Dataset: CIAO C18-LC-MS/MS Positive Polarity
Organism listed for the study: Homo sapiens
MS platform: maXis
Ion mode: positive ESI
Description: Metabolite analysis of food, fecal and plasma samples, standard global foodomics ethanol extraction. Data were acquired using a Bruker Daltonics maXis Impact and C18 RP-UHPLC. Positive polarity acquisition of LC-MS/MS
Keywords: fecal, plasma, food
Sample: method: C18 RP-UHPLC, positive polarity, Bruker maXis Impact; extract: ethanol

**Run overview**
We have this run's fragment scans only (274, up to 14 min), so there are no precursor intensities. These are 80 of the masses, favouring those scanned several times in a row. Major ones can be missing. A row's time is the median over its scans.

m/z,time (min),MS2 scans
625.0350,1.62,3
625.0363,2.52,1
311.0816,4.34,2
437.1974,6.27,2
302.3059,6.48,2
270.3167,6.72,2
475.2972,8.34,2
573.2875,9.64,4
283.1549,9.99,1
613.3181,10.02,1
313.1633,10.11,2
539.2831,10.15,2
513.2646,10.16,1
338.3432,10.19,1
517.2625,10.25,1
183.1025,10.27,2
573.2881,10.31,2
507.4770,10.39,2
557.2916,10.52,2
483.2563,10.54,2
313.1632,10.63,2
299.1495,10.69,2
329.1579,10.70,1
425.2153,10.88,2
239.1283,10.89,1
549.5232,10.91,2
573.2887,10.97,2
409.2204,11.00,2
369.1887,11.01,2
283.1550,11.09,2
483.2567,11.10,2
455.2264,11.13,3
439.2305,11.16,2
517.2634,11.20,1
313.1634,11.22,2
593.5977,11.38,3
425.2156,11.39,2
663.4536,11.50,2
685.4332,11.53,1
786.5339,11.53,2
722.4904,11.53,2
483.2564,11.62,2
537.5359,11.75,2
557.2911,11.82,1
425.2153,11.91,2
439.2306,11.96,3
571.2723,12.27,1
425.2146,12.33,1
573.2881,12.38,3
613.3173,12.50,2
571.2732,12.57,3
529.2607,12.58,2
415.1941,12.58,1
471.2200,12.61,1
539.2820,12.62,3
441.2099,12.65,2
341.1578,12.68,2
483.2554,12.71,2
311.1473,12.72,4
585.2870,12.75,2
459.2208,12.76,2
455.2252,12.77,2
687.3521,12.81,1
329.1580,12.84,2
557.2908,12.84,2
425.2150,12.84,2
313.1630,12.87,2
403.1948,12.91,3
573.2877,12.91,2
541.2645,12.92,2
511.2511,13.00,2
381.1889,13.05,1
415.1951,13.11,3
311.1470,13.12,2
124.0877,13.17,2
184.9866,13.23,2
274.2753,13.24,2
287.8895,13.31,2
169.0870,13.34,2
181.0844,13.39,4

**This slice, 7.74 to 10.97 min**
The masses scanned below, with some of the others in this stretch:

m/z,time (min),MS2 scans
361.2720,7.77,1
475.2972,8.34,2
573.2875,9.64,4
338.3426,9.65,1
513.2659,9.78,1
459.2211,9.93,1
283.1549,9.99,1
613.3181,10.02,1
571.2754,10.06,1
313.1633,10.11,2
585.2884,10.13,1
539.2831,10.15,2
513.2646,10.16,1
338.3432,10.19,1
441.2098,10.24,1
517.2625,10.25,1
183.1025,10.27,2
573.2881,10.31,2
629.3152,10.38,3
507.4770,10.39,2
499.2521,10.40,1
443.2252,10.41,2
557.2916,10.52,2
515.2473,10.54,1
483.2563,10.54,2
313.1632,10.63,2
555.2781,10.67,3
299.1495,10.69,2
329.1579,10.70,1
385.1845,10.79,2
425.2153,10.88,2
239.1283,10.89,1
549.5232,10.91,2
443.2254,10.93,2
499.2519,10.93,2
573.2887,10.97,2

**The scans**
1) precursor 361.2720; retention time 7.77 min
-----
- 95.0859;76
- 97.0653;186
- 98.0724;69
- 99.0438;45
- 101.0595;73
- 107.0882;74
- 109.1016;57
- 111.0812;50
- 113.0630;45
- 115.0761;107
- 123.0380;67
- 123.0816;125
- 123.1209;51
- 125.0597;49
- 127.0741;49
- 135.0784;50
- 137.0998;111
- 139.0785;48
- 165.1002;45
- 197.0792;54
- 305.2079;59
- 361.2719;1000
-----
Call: Best ion formula, uncertain: C23H37O3+.

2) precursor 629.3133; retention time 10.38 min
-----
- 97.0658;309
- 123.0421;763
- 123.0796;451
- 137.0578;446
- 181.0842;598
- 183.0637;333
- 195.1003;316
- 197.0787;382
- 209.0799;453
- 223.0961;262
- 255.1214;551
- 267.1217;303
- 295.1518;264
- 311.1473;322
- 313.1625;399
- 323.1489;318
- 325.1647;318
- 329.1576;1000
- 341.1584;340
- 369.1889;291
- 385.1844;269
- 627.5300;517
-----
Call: Low-mass fragments fit 97.0658 C6H9O+. Ranked ion formulas (unconfirmed): C29H50NaO13+ 0.12. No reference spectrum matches.

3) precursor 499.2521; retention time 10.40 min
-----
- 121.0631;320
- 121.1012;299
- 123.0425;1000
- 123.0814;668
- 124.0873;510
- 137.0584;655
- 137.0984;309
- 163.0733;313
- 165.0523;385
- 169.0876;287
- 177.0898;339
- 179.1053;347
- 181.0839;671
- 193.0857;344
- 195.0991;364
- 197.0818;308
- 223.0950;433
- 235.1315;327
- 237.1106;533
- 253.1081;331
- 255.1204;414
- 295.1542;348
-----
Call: Best ion formula, uncertain: C23H40NaO10+.
Annotated peaks:
- 163.0733 C8H12NaO2+
- 165.0523 C7H10NaO3+
- 253.1081 C13H17O5+

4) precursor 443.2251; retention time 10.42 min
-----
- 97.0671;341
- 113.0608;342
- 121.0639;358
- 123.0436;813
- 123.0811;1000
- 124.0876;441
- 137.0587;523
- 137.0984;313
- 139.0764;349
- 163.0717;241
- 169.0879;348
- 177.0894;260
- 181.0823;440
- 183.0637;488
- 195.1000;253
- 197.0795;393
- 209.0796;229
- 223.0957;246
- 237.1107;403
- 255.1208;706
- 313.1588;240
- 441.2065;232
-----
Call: Best ion formula, uncertain: C20H36NaO9+. A better scan would help confirm this.
Annotated peaks:
- 113.0608 C6H9O2+
- 139.0764 C8H11O2+
- 163.0717 C8H12NaO2+
- 223.0957 C12H15O4+

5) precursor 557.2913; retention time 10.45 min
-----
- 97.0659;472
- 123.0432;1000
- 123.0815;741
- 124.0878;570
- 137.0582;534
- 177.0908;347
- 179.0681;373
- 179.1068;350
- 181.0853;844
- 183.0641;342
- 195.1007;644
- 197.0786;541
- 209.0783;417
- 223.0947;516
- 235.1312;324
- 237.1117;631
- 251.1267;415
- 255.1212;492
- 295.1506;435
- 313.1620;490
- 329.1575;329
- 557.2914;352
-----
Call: Low-mass fragments fit 97.0659 C6H9O+. Formula: undetermined. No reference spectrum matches.

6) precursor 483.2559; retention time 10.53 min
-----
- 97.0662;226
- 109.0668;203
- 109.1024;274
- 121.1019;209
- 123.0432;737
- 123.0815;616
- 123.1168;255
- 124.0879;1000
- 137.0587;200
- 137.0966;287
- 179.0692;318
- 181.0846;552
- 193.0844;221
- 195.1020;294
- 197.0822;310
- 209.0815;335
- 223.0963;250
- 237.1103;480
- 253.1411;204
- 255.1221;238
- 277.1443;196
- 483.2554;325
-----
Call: Low-mass fragments fit 123.1168 C9H15+. Formula: undetermined. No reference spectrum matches.

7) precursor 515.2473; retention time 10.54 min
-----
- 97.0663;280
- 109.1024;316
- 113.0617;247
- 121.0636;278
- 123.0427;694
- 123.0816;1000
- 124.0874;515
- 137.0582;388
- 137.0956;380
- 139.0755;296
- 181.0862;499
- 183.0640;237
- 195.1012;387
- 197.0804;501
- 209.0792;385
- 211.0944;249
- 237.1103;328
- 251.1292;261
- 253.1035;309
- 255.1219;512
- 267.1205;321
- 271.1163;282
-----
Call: Best ion formula, uncertain: C21H35N6O9+. This spectrum alone may not be enough to confirm it.
Annotated peaks:
- 124.0874 C6H10N3+
- 139.0755 C8H11O2+
- 211.0944 C7H11N6O2+

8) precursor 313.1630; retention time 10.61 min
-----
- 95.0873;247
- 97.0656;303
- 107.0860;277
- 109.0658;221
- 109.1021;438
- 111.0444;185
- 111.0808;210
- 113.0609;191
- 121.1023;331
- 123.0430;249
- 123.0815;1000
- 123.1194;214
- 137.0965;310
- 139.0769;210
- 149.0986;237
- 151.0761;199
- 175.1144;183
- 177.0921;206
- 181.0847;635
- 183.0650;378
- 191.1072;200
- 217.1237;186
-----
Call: Best ion formula, uncertain: C16H25O6+. This spectrum alone may not be enough to confirm it.
Annotated peaks:
- 97.0656 C6H9O+
- 107.0860 C8H11+
- 109.0658 C7H9O+
- 109.1021 C8H13+
- 111.0444 C6H7O2+
- 111.0808 C7H11O+
- 151.0761 C9H11O2+
- 191.1072 C12H15O2+
- 217.1237 C14H17O2+

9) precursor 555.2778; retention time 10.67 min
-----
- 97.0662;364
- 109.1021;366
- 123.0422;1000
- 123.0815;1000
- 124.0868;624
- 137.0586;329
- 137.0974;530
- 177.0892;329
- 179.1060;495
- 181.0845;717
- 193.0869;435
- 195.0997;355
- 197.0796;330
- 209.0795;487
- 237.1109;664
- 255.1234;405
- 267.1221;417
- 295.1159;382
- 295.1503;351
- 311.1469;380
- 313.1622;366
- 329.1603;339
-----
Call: Low-mass fragments fit 109.1021 C8H13+. Ranked ion formulas (unconfirmed): C26H44NaO11+ 0.14. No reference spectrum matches.

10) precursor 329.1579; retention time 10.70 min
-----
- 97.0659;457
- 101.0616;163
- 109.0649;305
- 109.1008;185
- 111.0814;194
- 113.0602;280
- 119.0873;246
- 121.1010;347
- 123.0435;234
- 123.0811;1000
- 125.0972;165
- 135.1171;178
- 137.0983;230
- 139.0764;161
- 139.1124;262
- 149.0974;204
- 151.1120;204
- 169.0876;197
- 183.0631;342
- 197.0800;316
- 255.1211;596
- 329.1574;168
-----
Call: Low-mass fragments fit 139.1124 C9H15O+, 139.0764 C8H11O2+, 135.1171 C10H15+, 125.0972 C8H13O+, 113.0602 C6H9O2+, 111.0814 C7H11O+, 109.1008 C8H13+, 97.0659 C6H9O+. Formula: undetermined. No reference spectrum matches.

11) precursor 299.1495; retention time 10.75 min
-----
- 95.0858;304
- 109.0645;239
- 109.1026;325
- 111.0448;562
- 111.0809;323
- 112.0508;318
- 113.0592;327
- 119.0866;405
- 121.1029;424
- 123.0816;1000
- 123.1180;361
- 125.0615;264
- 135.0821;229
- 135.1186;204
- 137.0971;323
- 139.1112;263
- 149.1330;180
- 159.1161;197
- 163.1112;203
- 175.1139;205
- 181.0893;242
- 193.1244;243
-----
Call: Losses from the precursor: C6H8O6 to 123.1180, C6H12O6 to 119.0866. Low-mass fragments fit 159.1161 C12H15+, 149.1330 C11H17+, 119.0866 C9H11+, 111.0809 C7H11O+, 111.0448 C6H7O2+, 95.0858 C7H11+. Formula: undetermined. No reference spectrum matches.

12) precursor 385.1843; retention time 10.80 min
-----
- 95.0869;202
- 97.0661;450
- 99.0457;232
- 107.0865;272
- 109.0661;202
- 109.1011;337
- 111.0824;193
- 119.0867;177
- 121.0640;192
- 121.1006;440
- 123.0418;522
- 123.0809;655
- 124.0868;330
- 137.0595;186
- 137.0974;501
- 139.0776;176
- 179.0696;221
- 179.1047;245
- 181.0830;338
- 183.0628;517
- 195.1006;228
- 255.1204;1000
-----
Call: Low-mass fragments fit 109.1011 C8H13+, 107.0865 C8H11+. Formula: undetermined. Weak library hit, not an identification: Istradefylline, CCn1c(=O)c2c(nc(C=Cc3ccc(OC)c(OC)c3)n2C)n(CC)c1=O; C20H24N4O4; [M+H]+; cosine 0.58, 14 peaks.

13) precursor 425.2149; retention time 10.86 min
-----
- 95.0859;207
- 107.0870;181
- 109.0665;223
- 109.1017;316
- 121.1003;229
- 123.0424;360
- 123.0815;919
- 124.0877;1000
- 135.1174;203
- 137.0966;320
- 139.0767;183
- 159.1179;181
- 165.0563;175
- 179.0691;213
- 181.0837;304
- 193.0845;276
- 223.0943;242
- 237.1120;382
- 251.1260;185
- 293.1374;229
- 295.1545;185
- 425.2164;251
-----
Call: Ion C20H34NaO8+, likely [M+Na]+ of C20H34O8; structure open. A better scan would help confirm this.
Annotated peaks:
- 95.0859 C7H11+
- 109.1017 C8H13+
- 135.1174 C10H15+
- 223.0943 C10H16NaO4+
- 293.1374 C14H22NaO5+
- 425.2164 C20H34NaO8+ precursor

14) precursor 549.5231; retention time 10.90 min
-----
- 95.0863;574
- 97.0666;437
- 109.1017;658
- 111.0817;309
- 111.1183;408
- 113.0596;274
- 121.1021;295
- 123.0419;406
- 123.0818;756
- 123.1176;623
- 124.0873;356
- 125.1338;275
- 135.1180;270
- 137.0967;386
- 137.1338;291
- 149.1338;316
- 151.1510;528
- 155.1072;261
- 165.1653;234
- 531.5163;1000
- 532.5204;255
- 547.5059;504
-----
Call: Low-mass fragments fit 155.1072 C9H15O2+, 123.1176 C9H15+, 109.1017 C8H13+, 95.0863 C7H11+. Formula: undetermined. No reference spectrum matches.

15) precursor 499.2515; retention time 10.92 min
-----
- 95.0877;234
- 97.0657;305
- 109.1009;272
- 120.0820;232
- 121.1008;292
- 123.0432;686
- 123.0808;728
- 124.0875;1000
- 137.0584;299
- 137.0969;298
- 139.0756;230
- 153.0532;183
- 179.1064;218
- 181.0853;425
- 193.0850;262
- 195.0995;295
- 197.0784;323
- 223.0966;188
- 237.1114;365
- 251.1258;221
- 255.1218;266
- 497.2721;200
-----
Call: Low-mass fragments fit 109.1009 C8H13+, 97.0657 C6H9O+. Ranked ion formulas (unconfirmed): C23H40NaO10+ 0.16. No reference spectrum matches.

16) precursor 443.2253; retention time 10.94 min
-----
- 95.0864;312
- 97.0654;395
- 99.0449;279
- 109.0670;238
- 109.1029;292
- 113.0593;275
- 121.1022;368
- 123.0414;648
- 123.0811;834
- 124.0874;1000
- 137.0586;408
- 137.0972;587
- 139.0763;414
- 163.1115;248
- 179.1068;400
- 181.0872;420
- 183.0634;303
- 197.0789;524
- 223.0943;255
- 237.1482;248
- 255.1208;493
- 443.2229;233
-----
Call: Best ion formula, uncertain: C20H36NaO9+. A better scan would help confirm this.
Annotated peaks:
- 95.0864 C7H11+
- 97.0654 C6H9O+
- 99.0449 C5H7O2+
- 113.0593 C6H9O2+
- 139.0763 C8H11O2+
- 163.1115 C11H15O+
- 223.0943 C10H16NaO4+
- 237.1482 C14H21O3+
- 443.2229 C20H36NaO9+ precursor

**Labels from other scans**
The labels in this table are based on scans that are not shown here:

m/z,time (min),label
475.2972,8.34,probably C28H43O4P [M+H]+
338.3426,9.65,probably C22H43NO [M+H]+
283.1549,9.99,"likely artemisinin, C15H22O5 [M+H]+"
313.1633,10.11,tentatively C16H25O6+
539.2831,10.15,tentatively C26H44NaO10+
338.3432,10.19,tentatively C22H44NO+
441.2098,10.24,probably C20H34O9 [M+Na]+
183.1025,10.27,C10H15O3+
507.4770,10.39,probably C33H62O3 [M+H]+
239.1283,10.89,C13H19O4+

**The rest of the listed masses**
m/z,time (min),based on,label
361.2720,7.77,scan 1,tentatively C23H37O3+
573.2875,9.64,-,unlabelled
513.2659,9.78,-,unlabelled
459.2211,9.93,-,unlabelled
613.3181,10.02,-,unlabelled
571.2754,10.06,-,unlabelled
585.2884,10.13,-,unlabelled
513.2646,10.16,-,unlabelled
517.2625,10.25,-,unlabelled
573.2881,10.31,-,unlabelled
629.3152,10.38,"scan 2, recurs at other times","unlabelled (perhaps background, or a peak's tail)"
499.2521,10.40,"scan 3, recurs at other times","tentatively C23H40NaO10+ (perhaps background, or a peak's tail)"
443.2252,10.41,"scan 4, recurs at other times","tentatively C20H36NaO9+ (perhaps background, or a peak's tail)"
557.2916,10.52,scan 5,unlabelled
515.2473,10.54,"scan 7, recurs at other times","tentatively C21H35N6O9+ (perhaps background, or a peak's tail)"
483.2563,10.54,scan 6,unlabelled
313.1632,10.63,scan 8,tentatively C16H25O6+
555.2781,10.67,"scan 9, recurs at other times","unlabelled (perhaps background, or a peak's tail)"
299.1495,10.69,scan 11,unlabelled
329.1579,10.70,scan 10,unlabelled
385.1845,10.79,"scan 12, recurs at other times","unlabelled (perhaps background, or a peak's tail)"
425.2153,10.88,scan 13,probably C20H34O8 [M+Na]+
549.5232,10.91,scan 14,unlabelled
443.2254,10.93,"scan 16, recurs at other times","tentatively C20H36NaO9+ (perhaps background, or a peak's tail)"
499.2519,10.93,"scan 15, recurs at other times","unlabelled (perhaps background, or a peak's tail)"
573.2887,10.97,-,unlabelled